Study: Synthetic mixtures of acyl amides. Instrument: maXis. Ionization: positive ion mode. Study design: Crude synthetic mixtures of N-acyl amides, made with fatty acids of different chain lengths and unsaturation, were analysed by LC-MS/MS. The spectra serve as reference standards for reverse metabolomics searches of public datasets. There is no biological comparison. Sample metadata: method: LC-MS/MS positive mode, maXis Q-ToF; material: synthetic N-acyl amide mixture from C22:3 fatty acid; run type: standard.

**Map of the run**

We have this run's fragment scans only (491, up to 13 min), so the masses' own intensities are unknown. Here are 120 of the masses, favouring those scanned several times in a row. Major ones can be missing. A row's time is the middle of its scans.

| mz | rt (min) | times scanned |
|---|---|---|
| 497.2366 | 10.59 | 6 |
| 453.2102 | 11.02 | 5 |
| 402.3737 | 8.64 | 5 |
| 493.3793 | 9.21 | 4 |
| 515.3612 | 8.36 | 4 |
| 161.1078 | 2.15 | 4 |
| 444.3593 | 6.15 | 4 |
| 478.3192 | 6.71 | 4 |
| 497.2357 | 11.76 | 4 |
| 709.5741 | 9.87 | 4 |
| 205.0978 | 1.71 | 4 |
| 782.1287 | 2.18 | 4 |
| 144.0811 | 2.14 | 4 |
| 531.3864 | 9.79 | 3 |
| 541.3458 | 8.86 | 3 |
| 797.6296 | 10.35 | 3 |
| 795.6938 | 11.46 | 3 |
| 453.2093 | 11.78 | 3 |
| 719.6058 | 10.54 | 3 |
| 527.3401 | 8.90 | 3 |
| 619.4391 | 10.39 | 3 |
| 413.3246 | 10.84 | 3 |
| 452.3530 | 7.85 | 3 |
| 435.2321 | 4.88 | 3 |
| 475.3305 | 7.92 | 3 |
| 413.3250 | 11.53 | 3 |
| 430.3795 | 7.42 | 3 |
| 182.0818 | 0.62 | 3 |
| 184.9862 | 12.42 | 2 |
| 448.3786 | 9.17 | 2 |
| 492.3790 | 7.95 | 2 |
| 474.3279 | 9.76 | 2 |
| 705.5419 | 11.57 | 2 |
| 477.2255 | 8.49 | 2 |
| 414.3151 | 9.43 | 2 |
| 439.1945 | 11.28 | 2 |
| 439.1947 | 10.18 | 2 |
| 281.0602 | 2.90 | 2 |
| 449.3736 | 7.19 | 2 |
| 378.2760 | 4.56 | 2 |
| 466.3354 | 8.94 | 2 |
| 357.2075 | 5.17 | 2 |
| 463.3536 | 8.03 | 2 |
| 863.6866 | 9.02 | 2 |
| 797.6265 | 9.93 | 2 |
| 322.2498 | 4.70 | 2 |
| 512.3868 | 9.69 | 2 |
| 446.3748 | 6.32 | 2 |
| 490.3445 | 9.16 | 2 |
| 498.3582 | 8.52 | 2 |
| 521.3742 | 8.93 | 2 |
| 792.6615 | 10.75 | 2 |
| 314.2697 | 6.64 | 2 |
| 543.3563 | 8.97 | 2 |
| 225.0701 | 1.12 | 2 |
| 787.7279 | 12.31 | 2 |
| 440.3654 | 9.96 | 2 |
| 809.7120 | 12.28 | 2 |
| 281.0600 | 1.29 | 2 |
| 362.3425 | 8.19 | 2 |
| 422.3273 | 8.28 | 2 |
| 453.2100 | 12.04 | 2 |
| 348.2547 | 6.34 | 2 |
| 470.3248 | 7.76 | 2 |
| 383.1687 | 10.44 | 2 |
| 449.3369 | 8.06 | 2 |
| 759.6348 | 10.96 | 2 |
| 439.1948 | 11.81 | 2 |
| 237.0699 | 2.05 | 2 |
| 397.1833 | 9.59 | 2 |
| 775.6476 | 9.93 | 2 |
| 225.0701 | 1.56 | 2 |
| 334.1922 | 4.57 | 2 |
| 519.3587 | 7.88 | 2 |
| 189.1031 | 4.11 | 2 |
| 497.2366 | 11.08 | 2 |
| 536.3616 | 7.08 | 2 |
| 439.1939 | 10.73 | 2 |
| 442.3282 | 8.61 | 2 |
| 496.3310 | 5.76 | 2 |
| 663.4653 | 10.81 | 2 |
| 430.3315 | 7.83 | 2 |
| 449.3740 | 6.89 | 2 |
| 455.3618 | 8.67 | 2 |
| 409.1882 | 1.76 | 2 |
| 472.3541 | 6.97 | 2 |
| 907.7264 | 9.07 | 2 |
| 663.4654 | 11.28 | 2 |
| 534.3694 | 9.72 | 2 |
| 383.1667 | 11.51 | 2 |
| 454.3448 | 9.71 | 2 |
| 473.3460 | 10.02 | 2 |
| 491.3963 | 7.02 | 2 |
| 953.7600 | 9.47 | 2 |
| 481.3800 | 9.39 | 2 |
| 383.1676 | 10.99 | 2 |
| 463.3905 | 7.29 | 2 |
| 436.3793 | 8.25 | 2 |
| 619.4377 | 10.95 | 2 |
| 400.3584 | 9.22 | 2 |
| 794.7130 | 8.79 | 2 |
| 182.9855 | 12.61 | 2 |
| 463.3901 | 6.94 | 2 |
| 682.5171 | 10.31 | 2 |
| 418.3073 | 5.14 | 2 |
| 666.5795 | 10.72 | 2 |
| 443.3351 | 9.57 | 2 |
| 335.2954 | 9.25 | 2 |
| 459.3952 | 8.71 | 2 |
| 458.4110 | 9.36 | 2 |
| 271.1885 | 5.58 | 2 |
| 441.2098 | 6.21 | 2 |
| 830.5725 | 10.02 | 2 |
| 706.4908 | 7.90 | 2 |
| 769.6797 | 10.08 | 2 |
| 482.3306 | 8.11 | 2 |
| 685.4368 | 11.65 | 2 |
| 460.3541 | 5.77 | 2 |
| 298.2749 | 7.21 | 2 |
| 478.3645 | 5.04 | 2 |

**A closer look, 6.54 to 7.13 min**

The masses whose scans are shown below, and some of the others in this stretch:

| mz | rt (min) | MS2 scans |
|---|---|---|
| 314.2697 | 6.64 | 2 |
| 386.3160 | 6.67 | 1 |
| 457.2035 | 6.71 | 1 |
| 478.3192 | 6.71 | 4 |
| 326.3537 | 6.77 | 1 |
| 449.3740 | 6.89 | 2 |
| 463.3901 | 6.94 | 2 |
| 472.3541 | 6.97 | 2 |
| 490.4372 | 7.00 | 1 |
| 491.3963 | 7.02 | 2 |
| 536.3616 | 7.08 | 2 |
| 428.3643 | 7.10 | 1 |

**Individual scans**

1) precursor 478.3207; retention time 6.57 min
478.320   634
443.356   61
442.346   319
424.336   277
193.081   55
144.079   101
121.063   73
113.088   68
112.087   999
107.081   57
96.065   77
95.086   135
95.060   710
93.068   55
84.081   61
Mass differences fit HCl to 442.346. Small ions: 107.081 C3H11N2O2+, 95.086 C7H11+, 95.060 C5H7N2+, 84.081 C5H10N+.

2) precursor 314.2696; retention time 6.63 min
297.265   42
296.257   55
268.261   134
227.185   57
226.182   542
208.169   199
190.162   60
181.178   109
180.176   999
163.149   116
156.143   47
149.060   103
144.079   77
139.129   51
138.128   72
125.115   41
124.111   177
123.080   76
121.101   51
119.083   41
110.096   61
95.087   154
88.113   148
Likely formula C18H35NO3 ([M+H]+, ion C18H36NO3+). (p = 0.99).
Assigned peaks: 88.113 C5H14N+; 95.087 C7H11+; 121.101 C9H13+; 123.080 C8H11O+; 138.128 C9H16N+; 163.149 C12H19+; 180.176 C12H22N+; 226.182 C13H24NO2+ (C5H12O lost)
Structure candidates for C18H35NO3 [M+H]+, most likely first: CCCCCNC(=O)CCCCCCCCCCCC(=O)O (in silico), p=0.08; CCC(C)CNC(=O)CCCCCCCCCCCC(=O)O (in silico), p=0.06; other, p=0.86

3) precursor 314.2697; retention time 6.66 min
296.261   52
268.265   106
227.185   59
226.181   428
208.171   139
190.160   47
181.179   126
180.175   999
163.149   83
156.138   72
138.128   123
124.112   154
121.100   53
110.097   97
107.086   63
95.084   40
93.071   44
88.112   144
Likely formula C18H35NO3 ([M+H]+, ion C18H36NO3+). (p = 1.00).
Assigned peaks: 88.112 C5H14N+; 93.071 C7H9+; 107.086 C8H11+; 110.097 C7H12N+; 124.112 C8H14N+; 138.128 C9H16N+; 156.138 C9H18NO+; 163.149 C12H19+; 180.175 C12H22N+; 226.181 C13H24NO2+ (C5H12O lost); 268.265 C17H34NO+ (CH2O2 lost)
Structure candidates for C18H35NO3 [M+H]+, most likely first: CCCCCNC(=O)CCCCCCCCCCCC(=O)O (in silico), p=0.08; CCC(C)CNC(=O)CCCCCCCCCCCC(=O)O (in silico), p=0.06; other, p=0.86

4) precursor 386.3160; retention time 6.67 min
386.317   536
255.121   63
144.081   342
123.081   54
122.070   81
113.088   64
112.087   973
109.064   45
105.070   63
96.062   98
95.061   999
Likely formula C24H39N3O ([M+H]+, ion C24H40N3O+). (p = 0.70).
Assigned peaks: 95.061 C5H7N2+; 105.070 C8H9+; 112.087 C5H10N3+; 123.081 C8H11O+; 386.317 precursor
Structure candidates for C24H39N3O [M+H]+, most likely first: CCC=CCC=CCC=CCCCCCCCCC(=O)NCCc1ncc[nH]1 (in silico), p=0.11; other, p=0.89

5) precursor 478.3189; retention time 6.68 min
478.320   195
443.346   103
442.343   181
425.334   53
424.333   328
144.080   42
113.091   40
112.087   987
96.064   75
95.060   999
Mass differences fit HCl to 442.343. Small ions: 112.087 C5H10N3+, 95.060 C5H7N2+.

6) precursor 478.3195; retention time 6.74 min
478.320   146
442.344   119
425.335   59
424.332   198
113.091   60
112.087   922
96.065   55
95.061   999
Mass differences fit HCl to 442.344. Small ions: 95.061 C5H7N2+.

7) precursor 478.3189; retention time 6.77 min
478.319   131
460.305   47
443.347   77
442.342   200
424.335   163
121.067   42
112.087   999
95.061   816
Mass differences fit HCl to 442.342. Small ions: 95.061 C5H7N2+.

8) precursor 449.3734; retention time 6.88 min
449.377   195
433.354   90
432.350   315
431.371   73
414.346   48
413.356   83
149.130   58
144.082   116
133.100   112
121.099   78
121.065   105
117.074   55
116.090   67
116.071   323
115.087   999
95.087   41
Likely formula C27H48N2O3 ([M+H]+, ion C27H49N2O3+). (p = 0.96). Likely class: Carboxylic acids and derivatives.
Assigned peaks: 95.087 C7H11+; 115.087 C5H11N2O+; 116.071 C5H10NO2+; 121.065 C8H9O+; 413.356 C27H45N2O+ (2 H2O lost); 432.350 C27H46NO3+ (NH3 lost); 449.377 precursor

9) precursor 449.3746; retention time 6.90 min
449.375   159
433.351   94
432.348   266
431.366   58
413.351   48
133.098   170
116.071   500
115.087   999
Likely formula C27H48N2O3 ([M+H]+, ion C27H49N2O3+). (p = 0.99). Likely class: Carboxylic acids and derivatives.
Assigned peaks: 115.087 C5H11N2O+; 116.071 C5H10NO2+; 133.098 C5H13N2O2+; 431.366 C27H47N2O2+ (H2O lost); 432.348 C27H46NO3+ (NH3 lost); 449.375 precursor

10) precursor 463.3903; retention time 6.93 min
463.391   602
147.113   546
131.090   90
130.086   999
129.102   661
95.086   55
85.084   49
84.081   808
Composition C28H51N2O3+; not identified further. (p = 0.98). Likely class: Carboxylic acids and derivatives.
Assigned peaks: 84.081 C5H10N+; 95.086 C7H11+; 129.102 C6H13N2O+; 130.086 C6H12NO2+; 147.113 C6H15N2O2+; 463.391 precursor

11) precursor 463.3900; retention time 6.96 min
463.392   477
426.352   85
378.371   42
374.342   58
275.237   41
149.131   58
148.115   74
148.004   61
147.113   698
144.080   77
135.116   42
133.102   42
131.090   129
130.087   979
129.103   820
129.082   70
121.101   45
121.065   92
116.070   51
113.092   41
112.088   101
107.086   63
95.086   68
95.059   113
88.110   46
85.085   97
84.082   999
Likely formula C28H50N2O3 ([M+H]+, ion C28H51N2O3+). (p = 0.97). Likely class: Carboxylic acids and derivatives.
Assigned peaks: 84.082 C5H10N+; 95.086 C7H11+; 107.086 C8H11+; 121.065 C8H9O+; 121.101 C9H13+; 129.103 C6H13N2O+; 130.087 C6H12NO2+; 133.102 C10H13+; 147.113 C6H15N2O2+; 275.237 C19H31O+; 374.342 C25H44NO+ (C3H7NO2 lost); 463.392 precursor

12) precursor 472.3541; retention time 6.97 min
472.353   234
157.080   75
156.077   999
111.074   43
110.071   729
Likely formula C28H45N3O3 ([M+H]+, ion C28H46N3O3+). (p = 1.00). Likely class: Carboxylic acids and derivatives.
Assigned peaks: 110.071 C5H8N3+; 156.077 C6H10N3O2+; 472.353 precursor
Structure candidates for C28H45N3O3 [M+H]+, most likely first: CCCCCC=CCC=CCC=CCCCCCCCCC(=O)NC(Cc1ncc[nH]1)C(=O)O (in silico), p=0.19; other, p=0.81

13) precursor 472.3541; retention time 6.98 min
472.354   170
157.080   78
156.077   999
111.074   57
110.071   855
Composition C28H46N3O3+; not identified further. (p = 1.00). Likely class: Carboxylic acids and derivatives.
Assigned peaks: 110.071 C5H8N3+; 156.077 C6H10N3O2+; 472.354 precursor

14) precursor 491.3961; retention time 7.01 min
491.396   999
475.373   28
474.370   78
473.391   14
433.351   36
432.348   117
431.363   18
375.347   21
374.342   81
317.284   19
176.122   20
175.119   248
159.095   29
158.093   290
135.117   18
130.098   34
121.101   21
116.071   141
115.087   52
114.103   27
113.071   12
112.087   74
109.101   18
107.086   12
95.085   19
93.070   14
Likely formula C28H50N4O3 ([M+H]+, ion C28H51N4O3+). (p = 0.99). Likely class: Carboxylic acids and derivatives.
Assigned peaks: 93.070 C7H9+; 95.085 C7H11+; 107.086 C8H11+; 109.101 C8H13+; 112.087 C5H10N3+; 113.071 C5H9N2O+; 114.103 C5H12N3+; 115.087 C5H11N2O+; 116.071 C5H10NO2+; 121.101 C9H13+; 130.098 C5H12N3O+; 135.117 C10H15+; 158.093 C6H12N3O2+; 175.119 C6H15N4O2+; 317.284 C22H37O+; 374.342 C25H44NO+; 431.363 C27H47N2O2+ (CH4N2O lost); 432.348 C27H46NO3+ (CH5N3 lost); 474.370 C28H48N3O3+ (NH3 lost); 491.396 precursor

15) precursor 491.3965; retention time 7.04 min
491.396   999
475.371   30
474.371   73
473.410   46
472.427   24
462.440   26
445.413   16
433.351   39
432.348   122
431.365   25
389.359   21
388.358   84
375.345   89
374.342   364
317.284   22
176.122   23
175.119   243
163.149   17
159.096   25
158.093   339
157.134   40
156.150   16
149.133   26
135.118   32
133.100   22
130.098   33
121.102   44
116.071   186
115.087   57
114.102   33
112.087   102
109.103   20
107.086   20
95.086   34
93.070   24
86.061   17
Likely formula C28H50N4O3 ([M+H]+, ion C28H51N4O3+). (p = 0.98). Likely class: Carboxylic acids and derivatives.
Assigned peaks: 86.061 C4H8NO+; 93.070 C7H9+; 95.086 C7H11+; 107.086 C8H11+; 112.087 C5H10N3+; 114.102 C5H12N3+; 115.087 C5H11N2O+; 116.071 C5H10NO2+; 121.102 C9H13+; 130.098 C5H12N3O+; 135.118 C10H15+; 149.133 C11H17+; 156.150 C8H18N3+; 157.134 C8H17N2O+; 158.093 C6H12N3O2+; 163.149 C12H19+; 175.119 C6H15N4O2+; 317.284 C22H37O+; 374.342 C25H44NO+; 388.358 C26H46NO+; 431.365 C27H47N2O2+ (CH4N2O lost); 432.348 C27H46NO3+ (CH5N3 lost); 474.371 C28H48N3O3+ (NH3 lost); 491.396 precursor

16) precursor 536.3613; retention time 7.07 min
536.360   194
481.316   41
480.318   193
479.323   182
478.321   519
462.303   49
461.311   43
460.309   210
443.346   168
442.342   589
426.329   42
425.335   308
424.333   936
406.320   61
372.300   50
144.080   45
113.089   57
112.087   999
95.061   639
Small ions: 112.087 C5H10N3+, 95.061 C5H7N2+.

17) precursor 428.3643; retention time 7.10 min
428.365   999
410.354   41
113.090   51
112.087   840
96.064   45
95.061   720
Likely formula C27H45N3O ([M+H]+, ion C27H46N3O+). (p = 0.99). Likely class: Fatty Acyls.
Assigned peaks: 95.061 C5H7N2+; 112.087 C5H10N3+; 410.354 C27H44N3+ (H2O lost); 428.365 precursor

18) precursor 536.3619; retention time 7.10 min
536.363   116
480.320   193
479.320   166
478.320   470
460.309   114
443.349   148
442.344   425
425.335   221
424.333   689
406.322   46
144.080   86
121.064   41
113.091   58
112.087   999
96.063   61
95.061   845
Small ions: 112.087 C5H10N3+, 95.061 C5H7N2+.

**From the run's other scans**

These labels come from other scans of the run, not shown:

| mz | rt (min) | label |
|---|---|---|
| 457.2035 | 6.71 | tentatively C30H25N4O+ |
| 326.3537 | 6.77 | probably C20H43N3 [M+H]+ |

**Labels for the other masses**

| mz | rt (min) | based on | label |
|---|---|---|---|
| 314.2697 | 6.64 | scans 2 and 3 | probably C18H35NO3 [M+H]+ |
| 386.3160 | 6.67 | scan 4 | probably C24H39N3O [M+H]+ |
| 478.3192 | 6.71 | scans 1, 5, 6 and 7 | unlabelled |
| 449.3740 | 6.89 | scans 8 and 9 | probably C27H48N2O3 [M+H]+ |
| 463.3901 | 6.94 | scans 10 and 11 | probably C28H50N2O3 [M+H]+ |
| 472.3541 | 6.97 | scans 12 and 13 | probably C28H45N3O3 [M+H]+ |
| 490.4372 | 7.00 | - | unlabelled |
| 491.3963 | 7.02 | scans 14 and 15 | probably C28H50N4O3 [M+H]+ |
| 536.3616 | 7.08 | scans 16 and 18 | unlabelled |
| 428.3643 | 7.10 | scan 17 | probably C27H45N3O [M+H]+ |